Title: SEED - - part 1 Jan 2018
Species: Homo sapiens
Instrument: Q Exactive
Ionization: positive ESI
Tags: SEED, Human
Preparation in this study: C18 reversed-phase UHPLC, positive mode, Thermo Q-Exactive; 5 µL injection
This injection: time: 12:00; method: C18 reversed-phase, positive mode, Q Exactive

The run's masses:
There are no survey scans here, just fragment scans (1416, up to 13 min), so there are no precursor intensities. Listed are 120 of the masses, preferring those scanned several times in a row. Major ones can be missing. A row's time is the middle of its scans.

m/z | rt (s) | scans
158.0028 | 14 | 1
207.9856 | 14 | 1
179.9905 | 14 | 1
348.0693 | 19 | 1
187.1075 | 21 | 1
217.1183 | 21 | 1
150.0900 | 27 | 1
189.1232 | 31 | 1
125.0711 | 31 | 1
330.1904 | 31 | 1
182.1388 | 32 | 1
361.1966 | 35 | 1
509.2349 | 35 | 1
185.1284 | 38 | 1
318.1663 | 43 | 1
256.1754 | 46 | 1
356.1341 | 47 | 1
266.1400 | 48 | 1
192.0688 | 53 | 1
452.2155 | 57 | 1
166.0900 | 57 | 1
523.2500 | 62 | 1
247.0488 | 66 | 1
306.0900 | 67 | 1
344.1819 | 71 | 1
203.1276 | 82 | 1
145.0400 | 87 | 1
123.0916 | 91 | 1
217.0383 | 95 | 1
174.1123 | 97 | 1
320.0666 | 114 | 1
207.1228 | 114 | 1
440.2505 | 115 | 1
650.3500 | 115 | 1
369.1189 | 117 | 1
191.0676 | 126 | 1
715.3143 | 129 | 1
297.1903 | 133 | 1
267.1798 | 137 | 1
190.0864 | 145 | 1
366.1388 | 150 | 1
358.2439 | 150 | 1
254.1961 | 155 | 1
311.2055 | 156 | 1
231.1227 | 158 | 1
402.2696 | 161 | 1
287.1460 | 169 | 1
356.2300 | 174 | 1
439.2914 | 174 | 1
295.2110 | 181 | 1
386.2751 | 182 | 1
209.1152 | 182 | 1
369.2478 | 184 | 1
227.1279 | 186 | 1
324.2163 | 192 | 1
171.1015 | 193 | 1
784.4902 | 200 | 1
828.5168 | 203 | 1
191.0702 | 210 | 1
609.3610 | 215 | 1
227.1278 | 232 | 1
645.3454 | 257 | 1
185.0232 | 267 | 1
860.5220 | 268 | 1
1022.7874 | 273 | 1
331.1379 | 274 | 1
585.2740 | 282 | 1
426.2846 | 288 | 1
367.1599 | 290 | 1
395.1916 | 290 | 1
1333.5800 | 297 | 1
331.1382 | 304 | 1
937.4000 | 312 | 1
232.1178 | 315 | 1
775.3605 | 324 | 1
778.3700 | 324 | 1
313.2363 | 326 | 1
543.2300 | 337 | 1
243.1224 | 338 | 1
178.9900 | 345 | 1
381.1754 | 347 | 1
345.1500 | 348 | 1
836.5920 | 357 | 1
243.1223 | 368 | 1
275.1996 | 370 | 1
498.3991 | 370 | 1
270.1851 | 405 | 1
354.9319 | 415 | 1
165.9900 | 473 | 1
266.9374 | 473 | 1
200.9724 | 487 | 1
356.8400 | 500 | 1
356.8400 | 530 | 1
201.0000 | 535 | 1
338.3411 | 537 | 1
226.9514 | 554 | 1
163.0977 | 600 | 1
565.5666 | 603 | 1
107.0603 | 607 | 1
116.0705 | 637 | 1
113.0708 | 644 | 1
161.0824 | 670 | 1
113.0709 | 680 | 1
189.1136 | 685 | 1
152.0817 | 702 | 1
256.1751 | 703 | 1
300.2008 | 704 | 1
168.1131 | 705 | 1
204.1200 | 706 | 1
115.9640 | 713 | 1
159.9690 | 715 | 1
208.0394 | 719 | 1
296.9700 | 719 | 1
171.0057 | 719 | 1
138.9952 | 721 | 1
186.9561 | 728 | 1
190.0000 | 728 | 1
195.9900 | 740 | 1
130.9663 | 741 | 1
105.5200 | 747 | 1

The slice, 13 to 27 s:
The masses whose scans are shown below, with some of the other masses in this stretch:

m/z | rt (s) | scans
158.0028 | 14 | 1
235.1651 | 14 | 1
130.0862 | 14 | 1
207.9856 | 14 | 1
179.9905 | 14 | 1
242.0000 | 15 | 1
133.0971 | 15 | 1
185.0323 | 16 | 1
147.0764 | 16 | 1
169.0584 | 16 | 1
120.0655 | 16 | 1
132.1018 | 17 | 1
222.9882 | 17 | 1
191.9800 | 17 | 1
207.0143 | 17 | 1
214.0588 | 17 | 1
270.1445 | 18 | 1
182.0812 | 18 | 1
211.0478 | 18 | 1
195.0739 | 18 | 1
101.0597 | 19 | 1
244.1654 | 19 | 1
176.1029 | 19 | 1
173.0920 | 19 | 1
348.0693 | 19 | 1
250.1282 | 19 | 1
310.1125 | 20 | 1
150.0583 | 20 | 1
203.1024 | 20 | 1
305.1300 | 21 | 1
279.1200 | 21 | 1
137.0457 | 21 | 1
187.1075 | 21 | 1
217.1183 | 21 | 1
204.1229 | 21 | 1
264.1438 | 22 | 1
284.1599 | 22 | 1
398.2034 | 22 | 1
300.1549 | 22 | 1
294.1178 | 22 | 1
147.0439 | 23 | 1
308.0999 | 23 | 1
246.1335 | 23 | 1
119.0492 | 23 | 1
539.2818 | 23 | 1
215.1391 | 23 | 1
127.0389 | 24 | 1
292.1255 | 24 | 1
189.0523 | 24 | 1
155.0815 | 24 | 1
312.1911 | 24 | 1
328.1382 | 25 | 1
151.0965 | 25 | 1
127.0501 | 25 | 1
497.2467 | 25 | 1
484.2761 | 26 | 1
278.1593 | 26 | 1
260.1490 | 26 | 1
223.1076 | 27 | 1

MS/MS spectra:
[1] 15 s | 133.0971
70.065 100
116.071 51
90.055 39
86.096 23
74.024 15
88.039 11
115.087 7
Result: The ion is C5H13N2O2+. (p = 1.00). Likely class: Carboxylic acids and derivatives.
Peaks: m/z 70.065 C4H8N+ (CH5NO2 lost); m/z 74.024 C2H4NO2+ (C3H9N lost); m/z 88.039 C3H6NO2+ (C2H7N lost); m/z 90.055 C3H8NO2+ (C2H5N lost); m/z 115.087 C5H11N2O+ (H2O lost); m/z 116.071 C5H10NO2+ (NH3 lost)

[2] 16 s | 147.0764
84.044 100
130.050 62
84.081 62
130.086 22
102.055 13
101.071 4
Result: Putatively Glutamine (C5H10N2O3, [M+H]+): N=C(O)CCC(N)C(=O)O. Class: Carboxylic acids and derivatives.
Peaks: m/z 84.044 C4H6NO+ (CH5NO2 lost); m/z 101.071 C4H9N2O+ (CH2O2 lost); m/z 102.055 C4H8NO2+ (CH3NO lost); m/z 130.050 C5H8NO3+ (NH3 lost)

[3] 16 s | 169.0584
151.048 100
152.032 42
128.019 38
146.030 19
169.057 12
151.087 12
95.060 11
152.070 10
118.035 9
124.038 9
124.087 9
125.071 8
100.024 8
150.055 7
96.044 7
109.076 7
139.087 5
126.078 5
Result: Appears at about the same time as scan 2, and together they fit one molecule, C5H10N2O3, as [M+H]+ there and [M+Na]+ here. So this ion is probably C5H10N2NaO3+.
Possible structures for C5H10N2O3 [M+Na]+ (probability): Glutamine, NC(=O)CCC(N)C(=O)O (0.41); Isoglutamine, NC(=O)C(N)CCC(=O)O (0.04); something else (0.55)
Peaks: m/z 95.060 C5H7N2+; m/z 96.044 C5H6NO+; m/z 124.038 C4H7NNaO2+ (CH3NO lost); m/z 151.048 C5H8N2NaO2+ (H2O lost); m/z 152.032 C5H7NNaO3+ (NH3 lost); m/z 169.057 precursor

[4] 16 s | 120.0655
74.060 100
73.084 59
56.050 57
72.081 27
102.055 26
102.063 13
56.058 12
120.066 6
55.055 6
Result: [M+H]+ of C4H9NO3; best candidate, uncertain: threonine, CC(O)C(N)C(=O)O. (p = 0.64). Likely class: Carboxylic acids and derivatives.
Possible structures for C4H9NO3 [M+H]+ (probability): threonine, CC(O)C(N)C(=O)O (0.64); something else (0.36)
Peaks: m/z 56.050 C3H6N+ (CH2O2 + H2O lost); m/z 74.060 C3H8NO+ (CH2O2 lost); m/z 102.055 C4H8NO2+ (H2O lost); m/z 120.066 precursor

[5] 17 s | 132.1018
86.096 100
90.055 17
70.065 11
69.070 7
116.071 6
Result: The ion is C6H14NO2+. (p = 1.00). Likely class: Carboxylic acids and derivatives.
Peaks: m/z 69.070 C5H9+ (CH5NO2 lost); m/z 70.065 C4H8N+ (C2H6O2 lost); m/z 86.096 C5H12N+ (CH2O2 lost); m/z 90.055 C3H8NO2+ (C3H6 lost); m/z 116.071 C5H10NO2+ (CH4 lost)

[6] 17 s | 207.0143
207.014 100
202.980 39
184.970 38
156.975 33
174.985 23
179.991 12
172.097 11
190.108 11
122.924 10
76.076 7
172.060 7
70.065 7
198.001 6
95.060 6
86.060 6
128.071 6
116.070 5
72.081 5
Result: The ion is C5H9KN2NaO3+. This ion alone may not settle the call. Much of the strong signal is not assigned to this ion.

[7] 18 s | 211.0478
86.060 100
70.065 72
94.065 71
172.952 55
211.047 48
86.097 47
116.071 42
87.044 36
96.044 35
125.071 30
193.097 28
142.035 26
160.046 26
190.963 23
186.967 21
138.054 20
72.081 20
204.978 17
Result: Tentatively Glycyl-L-proline, NCC(=O)N1CCCC1C(=O)O or a related isomer (C7H12N2O3, [M+K]+). This ion alone may not settle the call. (p = 0.55).
Peaks: m/z 70.065 C4H8N+; m/z 72.081 C4H10N+; m/z 86.060 C4H8NO+; m/z 86.097 C5H12N+; m/z 87.044 C4H7O2+; m/z 94.065 C6H8N+; m/z 96.044 C5H6NO+; m/z 116.071 C5H10NO2+ (C2H2KNO lost); m/z 125.071 C6H9N2O+ (CH3KO2 lost); m/z 138.054 C7H8NO2+; m/z 211.047 precursor

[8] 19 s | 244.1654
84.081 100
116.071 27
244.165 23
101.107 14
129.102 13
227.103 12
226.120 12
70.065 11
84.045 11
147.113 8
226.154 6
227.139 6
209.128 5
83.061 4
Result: Level 3: C11H21N3O3 | [M+H]+ | Lysylproline or isomer | NCCCCC(N)C(=O)N1CCCC1C(=O)O.
Peaks: m/z 70.065 C4H8N+; m/z 84.045 C4H6NO+; m/z 84.081 C5H10N+; m/z 101.107 C5H13N2+; m/z 116.071 C5H10NO2+; m/z 129.102 C6H13N2O+; m/z 147.113 C6H15N2O2+ (C5H7NO lost); m/z 209.128 C11H17N2O2+ (H2O + NH3 lost); m/z 226.154 C11H20N3O2+ (H2O lost); m/z 227.139 C11H19N2O3+ (NH3 lost); m/z 244.165 precursor

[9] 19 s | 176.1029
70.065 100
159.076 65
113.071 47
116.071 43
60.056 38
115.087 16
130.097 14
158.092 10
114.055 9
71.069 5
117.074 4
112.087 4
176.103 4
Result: Neutral formula C6H13N3O3 ([M+H]+); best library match Citrulline, SMILES NC(=O)NCCCC(N)C(=O)O.
Peaks: m/z 70.065 C4H8N+; m/z 113.071 C5H9N2O+ (CH5NO2 lost); m/z 114.055 C5H8NO2+ (CH6N2O lost); m/z 115.087 C5H11N2O+ (CH3NO2 lost); m/z 116.071 C5H10NO2+ (CH4N2O lost); m/z 130.097 C5H12N3O+ (CH2O2 lost); m/z 159.076 C6H11N2O3+ (NH3 lost); m/z 176.103 precursor

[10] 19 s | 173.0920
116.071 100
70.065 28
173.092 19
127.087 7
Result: Elutes with scan 7, and the two masses fit one molecule, C7H12N2O3, as [M+K]+ there and [M+H]+ here. Glycyl-L-proline, NCC(=O)N1CCCC1C(=O)O or a close isomer (C7H12N2O3, [M+H]+). (p = 0.90). Likely class: Carboxylic acids and derivatives.
Peaks: m/z 70.065 C4H8N+; m/z 116.071 C5H10NO2+ (C2H3NO lost); m/z 127.087 C6H11N2O+ (CH2O2 lost); m/z 173.092 precursor

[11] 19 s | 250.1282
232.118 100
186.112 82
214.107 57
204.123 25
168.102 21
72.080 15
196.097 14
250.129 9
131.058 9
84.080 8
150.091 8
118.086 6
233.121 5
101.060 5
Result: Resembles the [M+H]+ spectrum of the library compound (CC(C)CC(NC(C=O)C(O)C(O)C(O)CO)C(=O)O, m/z 294.1547); the precursor differs by -C2H4O. (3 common, 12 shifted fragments) That gives C10H19NO6 ([M+H]+). The link is tentative.
Peaks: m/z 84.080 C5H10N+; m/z 150.091 C9H12NO+; m/z 168.102 C9H14NO2+; m/z 186.112 C9H16NO3+ (CH2O2 + H2O lost); m/z 196.097 C10H14NO3+ (3 H2O lost); m/z 204.123 C9H18NO4+ (CH2O2 lost); m/z 214.107 C10H16NO4+ (2 H2O lost); m/z 232.118 C10H18NO5+ (H2O lost); m/z 250.129 precursor

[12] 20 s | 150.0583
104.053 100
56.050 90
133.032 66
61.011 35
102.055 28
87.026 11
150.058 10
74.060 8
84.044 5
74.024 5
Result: Neutral formula C5H11NO2S ([M+H]+); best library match Methionine, SMILES CSCCC(N)C(=O)O. Stereochemistry is not determined.
Peaks: m/z 56.050 C3H6N+ (C2H6O2S lost); m/z 61.011 C2H5S+ (C3H7NO2 lost); m/z 74.024 C2H4NO2+ (C3H8S lost); m/z 74.060 C3H8NO+ (C2H4OS lost); m/z 84.044 C4H6NO+; m/z 87.026 C4H7S+ (CH5NO2 lost); m/z 102.055 C4H8NO2+ (CH4S lost); m/z 104.053 C4H10NS+ (CH2O2 lost); m/z 133.032 C5H9O2S+ (NH3 lost); m/z 150.058 precursor

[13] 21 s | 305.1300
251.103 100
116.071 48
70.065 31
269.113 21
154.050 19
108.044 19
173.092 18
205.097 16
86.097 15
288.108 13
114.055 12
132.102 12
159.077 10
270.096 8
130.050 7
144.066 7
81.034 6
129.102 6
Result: Small ions: 159.077 C6H11N2O3+, 144.066 C6H10NO3+, 132.102 C6H14NO2+, 129.102 C6H13N2O+, 116.071 C5H10NO2+, 114.055 C5H8NO2+, 108.044 C6H6NO+, 86.097 C5H12N+, 81.034 C5H5O+, 70.065 C4H8N+.

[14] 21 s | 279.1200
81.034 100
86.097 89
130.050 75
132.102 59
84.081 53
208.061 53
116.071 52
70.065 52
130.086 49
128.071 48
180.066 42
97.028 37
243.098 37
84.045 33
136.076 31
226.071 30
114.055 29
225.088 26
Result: Neutral losses: 2 H2O to 243.098, 3 H2O to 225.088. Small ions: 136.076 C8H10NO+, 132.102 C6H14NO2+, 130.086 C6H12NO2+, 130.050 C5H8NO3+, 128.071 C6H10NO2+, 116.071 C5H10NO2+, 114.055 C5H8NO2+, 97.028 C5H5O2+, 86.097 C5H12N+, 84.081 C5H10N+, 84.045 C4H6NO+, 81.034 C5H5O+, 70.065 C4H8N+.

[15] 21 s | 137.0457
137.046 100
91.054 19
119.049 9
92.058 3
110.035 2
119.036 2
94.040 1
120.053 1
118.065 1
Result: The ion is C5H5N4O+.

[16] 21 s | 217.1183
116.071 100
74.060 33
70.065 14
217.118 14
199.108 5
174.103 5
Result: C9H16N2O4, seen as [M+H]+. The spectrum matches H-thr-pro-oh, CC(O)C(N)C(=O)N1CCCC1C(=O)O (MSI level 2). Isomers are not excluded.
Peaks: m/z 70.065 C4H8N+ pyrrolinium (proline/pyrrolidine immonium); m/z 74.060 C3H8NO+; m/z 116.071 C5H10NO2+; m/z 199.108 C9H15N2O3+ (H2O lost); m/z 217.118 precursor

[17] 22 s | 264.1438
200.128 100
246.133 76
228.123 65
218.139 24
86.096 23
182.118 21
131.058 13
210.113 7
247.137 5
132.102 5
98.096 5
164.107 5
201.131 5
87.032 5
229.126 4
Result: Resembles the [M+H]+ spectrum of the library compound (CC(C)CC(NC(C=O)C(O)C(O)C(O)CO)C(=O)O, m/z 294.1547); the precursor differs by -CH2O. (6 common, 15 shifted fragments) That gives C11H21NO6 ([M+H]+). The formula is firmer than the structure.
Peaks: m/z 86.096 C5H12N+; m/z 98.096 C6H12N+; m/z 132.102 C6H14NO2+; m/z 164.107 C10H14NO+; m/z 182.118 C10H16NO2+; m/z 200.128 C10H18NO3+ (CH2O2 + H2O lost); m/z 210.113 C11H16NO3+ (3 H2O lost); m/z 218.139 C10H20NO4+ (CH2O2 lost); m/z 228.123 C11H18NO4+ (2 H2O lost); m/z 246.133 C11H20NO5+ (H2O lost)

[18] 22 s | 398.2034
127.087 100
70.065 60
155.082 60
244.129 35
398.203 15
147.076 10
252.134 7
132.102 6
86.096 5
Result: C17H28N5O6+; most likely C17H27N5O6 as [M+H]+. No structure assigned. (p = 0.99). Likely class: Polypeptides.
Possible structures for C17H27N5O6 [M+H]+ (probability): NCC(=O)N1CCCC1C(=O)N1CCCC1C(=O)NC(CCC(N)=O)C(=O)O (in silico) (0.22); something else (0.78)
Peaks: m/z 70.065 C4H8N+; m/z 86.096 C5H12N+; m/z 127.087 C6H11N2O+; m/z 132.102 C6H14NO2+; m/z 147.076 C5H11N2O3+; m/z 155.082 C7H11N2O2+; m/z 244.129 C10H18N3O4+; m/z 252.134 C12H18N3O3+; m/z 398.203 precursor

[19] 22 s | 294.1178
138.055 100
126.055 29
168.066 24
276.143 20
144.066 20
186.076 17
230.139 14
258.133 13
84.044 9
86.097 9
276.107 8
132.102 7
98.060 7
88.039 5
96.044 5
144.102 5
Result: [M+H]+ of C11H19NO8; best candidate, uncertain: N-Acetylmuramic Acid, CC(=O)NC1C(O)OC(CO)C(O)C1OC(C)C(=O)O. (p = 0.62). Likely class: Organooxygen compounds.
Possible structures for C11H19NO8 [M+H]+ (probability): N-Acetylmuramic Acid, CC(=O)NC1C(O)OC(CO)C(O)C1OC(C)C(=O)O (0.69); something else (0.31)
Peaks: m/z 84.044 C4H6NO+; m/z 86.097 C5H12N+; m/z 88.039 C3H6NO2+; m/z 96.044 C5H6NO+; m/z 98.060 C5H8NO+; m/z 126.055 C6H8NO2+; m/z 132.102 C6H14NO2+; m/z 138.055 C7H8NO2+; m/z 144.066 C6H10NO3+; m/z 144.102 C7H14NO2+; m/z 168.066 C8H10NO3+; m/z 186.076 C8H12NO4+; m/z 276.107 C11H18NO7+ (H2O lost)

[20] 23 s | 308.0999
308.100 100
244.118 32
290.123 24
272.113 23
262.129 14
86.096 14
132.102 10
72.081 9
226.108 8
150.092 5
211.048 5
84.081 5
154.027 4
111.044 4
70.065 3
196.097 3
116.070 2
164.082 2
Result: Small ions: 150.092 C9H12NO+, 132.102 C6H14NO2+, 116.070 C5H10NO2+, 86.096 C5H12N+, 84.081 C5H10N+, 72.081 C4H10N+, 70.065 C4H8N+.

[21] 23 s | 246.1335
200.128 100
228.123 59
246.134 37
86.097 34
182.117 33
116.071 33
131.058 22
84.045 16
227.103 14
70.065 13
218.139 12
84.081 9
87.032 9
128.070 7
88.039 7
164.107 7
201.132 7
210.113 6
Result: Comes out with scan 17, and together they fit one molecule, C11H21NO6, as [M+H]+ there and [M+H-H2O]+ here. The ion is then C11H20NO5+.
Peaks: m/z 70.065 C4H8N+; m/z 84.045 C4H6NO+; m/z 84.081 C5H10N+; m/z 86.097 C5H12N+; m/z 88.039 C3H6NO2+; m/z 116.071 C5H10NO2+; m/z 128.070 C6H10NO2+; m/z 164.107 C10H14NO+; m/z 182.117 C10H16NO2+ (CH2O2 + H2O lost); m/z 200.128 C10H18NO3+ (CH2O2 lost); m/z 210.113 C11H16NO3+ (2 H2O lost); m/z 218.139 C10H20NO4+ (CO lost); m/z 228.123 C11H18NO4+ (H2O lost); m/z 246.134 precursor

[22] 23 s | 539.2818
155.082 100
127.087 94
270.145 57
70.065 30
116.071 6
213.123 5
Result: The ion is C24H39N6O8+. (p = 0.98).
Peaks: m/z 70.065 C4H8N+; m/z 116.071 C5H10NO2+; m/z 127.087 C6H11N2O+; m/z 155.082 C7H11N2O2+; m/z 213.123 C10H17N2O3+; m/z 270.145 C12H20N3O4+

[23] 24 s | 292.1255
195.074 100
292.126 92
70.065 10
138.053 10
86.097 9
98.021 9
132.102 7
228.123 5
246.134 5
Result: Small ions: 132.102 C6H14NO2+, 86.097 C5H12N+, 70.065 C4H8N+.

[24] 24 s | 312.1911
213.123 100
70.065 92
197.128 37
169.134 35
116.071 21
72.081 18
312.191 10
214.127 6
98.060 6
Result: C15H25N3O4, seen as [M+H]+. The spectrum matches Val-pro-pro, CC(C)C(N)C(=O)N1CCCC1C(=O)N1CCCC1C(=O)O (MSI level 2). Stereochemistry is not determined. Compound class: Organic Polymers / Polypeptides.
Peaks: m/z 70.065 C4H8N+ pyrrolinium (proline/pyrrolidine immonium); m/z 72.081 C4H10N+ valine immonium; m/z 116.071 C5H10NO2+; m/z 169.134 C9H17N2O+; m/z 197.128 C10H17N2O2+; m/z 213.123 C10H17N2O3+ (C5H9NO lost); m/z 312.191 precursor

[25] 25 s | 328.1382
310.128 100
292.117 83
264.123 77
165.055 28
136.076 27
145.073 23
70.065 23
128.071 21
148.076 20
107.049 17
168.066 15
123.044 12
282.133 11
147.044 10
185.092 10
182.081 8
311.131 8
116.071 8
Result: C15H22NO7+; most likely C15H21NO7 as [M+H]+. No structure assigned. (p = 0.99).
Peaks: m/z 70.065 C4H8N+; m/z 107.049 C7H7O+; m/z 116.071 C5H10NO2+; m/z 123.044 C7H7O2+; m/z 128.071 C6H10NO2+; m/z 136.076 C8H10NO+; m/z 147.044 C9H7O2+; m/z 148.076 C9H10NO+; m/z 165.055 C9H9O3+; m/z 168.066 C8H10NO3+; m/z 182.081 C9H12NO3+; m/z 264.123 C14H18NO4+ (CH2O2 + H2O lost); m/z 282.133 C14H20NO5+ (CH2O2 lost); m/z 292.117 C15H18NO5+ (2 H2O lost); m/z 310.128 C15H20NO6+ (H2O lost)

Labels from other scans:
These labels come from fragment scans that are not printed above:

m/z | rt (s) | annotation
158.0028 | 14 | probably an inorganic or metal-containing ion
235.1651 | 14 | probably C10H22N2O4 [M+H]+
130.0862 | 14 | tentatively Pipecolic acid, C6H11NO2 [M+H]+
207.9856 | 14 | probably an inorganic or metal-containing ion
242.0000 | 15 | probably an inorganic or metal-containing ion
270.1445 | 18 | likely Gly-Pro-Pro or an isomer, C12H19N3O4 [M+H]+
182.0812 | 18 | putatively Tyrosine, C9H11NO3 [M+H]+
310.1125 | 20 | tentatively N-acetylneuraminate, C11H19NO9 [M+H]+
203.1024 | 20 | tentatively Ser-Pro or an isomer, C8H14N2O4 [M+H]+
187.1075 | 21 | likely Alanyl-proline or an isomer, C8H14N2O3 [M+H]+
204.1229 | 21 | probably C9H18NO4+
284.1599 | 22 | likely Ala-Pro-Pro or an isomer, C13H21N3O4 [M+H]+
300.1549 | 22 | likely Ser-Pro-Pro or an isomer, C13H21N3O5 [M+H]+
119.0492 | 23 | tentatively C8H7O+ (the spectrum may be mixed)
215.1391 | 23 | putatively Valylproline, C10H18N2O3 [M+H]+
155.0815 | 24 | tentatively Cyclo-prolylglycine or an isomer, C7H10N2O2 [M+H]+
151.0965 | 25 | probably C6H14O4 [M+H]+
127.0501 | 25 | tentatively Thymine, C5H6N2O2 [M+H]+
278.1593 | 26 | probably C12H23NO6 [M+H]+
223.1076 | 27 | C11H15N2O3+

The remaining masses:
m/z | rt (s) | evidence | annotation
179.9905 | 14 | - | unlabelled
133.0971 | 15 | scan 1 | C5H13N2O2+
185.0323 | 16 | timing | probably [M+K]+ of the molecule that gives 147.0764 (putatively Glutamine)
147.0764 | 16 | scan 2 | putatively Glutamine, C5H10N2O3 [M+H]+
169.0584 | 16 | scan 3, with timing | probably [M+Na]+ of the molecule that gives 147.0764 (putatively Glutamine)
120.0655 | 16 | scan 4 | tentatively threonine, C4H9NO3 [M+H]+
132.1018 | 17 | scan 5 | C6H14NO2+
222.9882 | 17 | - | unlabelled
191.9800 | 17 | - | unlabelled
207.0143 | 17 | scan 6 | probably C5H9KN2NaO3+ (the spectrum may be mixed)
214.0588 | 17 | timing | probably [M+K]+ of the molecule that gives 176.1029 (putatively Citrulline)
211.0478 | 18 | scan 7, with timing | probably [M+K]+ of the molecule that gives 173.0920 (Glycyl-L-proline or an isomer)
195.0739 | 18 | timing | probably [M+Na]+ of the molecule that gives 173.0920 (Glycyl-L-proline or an isomer)
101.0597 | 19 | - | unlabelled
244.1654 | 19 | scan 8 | tentatively Lysylproline or an isomer, C11H21N3O3 [M+H]+
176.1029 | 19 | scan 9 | putatively Citrulline, C6H13N3O3 [M+H]+
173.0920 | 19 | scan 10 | Glycyl-L-proline or an isomer, C7H12N2O3 [M+H]+
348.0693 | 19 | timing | probably [M+K]+ of the molecule that gives 310.1125 (tentatively N-acetylneuraminate)
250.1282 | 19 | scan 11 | probably C10H19NO6 [M+H]+
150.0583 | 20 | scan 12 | putatively Methionine, C5H11NO2S [M+H]+
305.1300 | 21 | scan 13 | unlabelled
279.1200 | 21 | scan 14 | unlabelled
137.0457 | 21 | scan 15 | probably C5H5N4O+
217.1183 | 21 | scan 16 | putatively H-thr-pro-oh, C9H16N2O4 [M+H]+
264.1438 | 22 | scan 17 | probably C11H21NO6 [M+H]+
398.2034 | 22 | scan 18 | probably C17H27N5O6 [M+H]+
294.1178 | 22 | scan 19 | tentatively N-Acetylmuramic Acid, C11H19NO8 [M+H]+
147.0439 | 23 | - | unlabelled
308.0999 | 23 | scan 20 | unlabelled
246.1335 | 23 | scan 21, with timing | probably [M+H-H2O]+ of the molecule that gives 264.1438 (C11H21NO6)
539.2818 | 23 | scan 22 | C24H39N6O8+
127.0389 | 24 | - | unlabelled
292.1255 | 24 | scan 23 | unlabelled
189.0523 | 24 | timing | probably [M+K]+ of the molecule that gives 151.0965 (C6H14O4)
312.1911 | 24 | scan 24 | putatively Val-pro-pro, C15H25N3O4 [M+H]+
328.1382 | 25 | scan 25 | probably C15H21NO7 [M+H]+
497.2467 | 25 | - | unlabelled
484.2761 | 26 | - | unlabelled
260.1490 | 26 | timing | probably [M+H-H2O]+ of the molecule that gives 278.1593 (C12H23NO6)

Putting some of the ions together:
- At 16 s, 3 masses probably come from one molecule, putatively Glutamine (C5H10N2O3): 147.0764 [M+H]+, 169.0584 [M+Na]+ and 185.0323 [M+K]+.
- At 19 s, 2 masses probably come from one molecule, putatively Citrulline (C6H13N3O3): 176.1029 [M+H]+ and 214.0588 [M+K]+.
- At 19 s, 3 masses probably come from one molecule, Glycyl-L-proline or an isomer (C7H12N2O3): 173.0920 [M+H]+, 195.0739 [M+Na]+ and 211.0478 [M+K]+.
- At 20 s, 2 masses probably come from one molecule, tentatively N-acetylneuraminate (C11H19NO9): 310.1125 [M+H]+ and 348.0693 [M+K]+.
- At 22 s, 2 masses probably come from one molecule, C11H21NO6: 264.1438 [M+H]+ and 246.1335 [M+H-H2O]+.
- At 25 s, 2 masses probably come from one molecule, C6H14O4: 151.0965 [M+H]+ and 189.0523 [M+K]+.
- At 26 s, 2 masses probably come from one molecule, C12H23NO6: 278.1593 [M+H]+ and 260.1490 [M+H-H2O]+.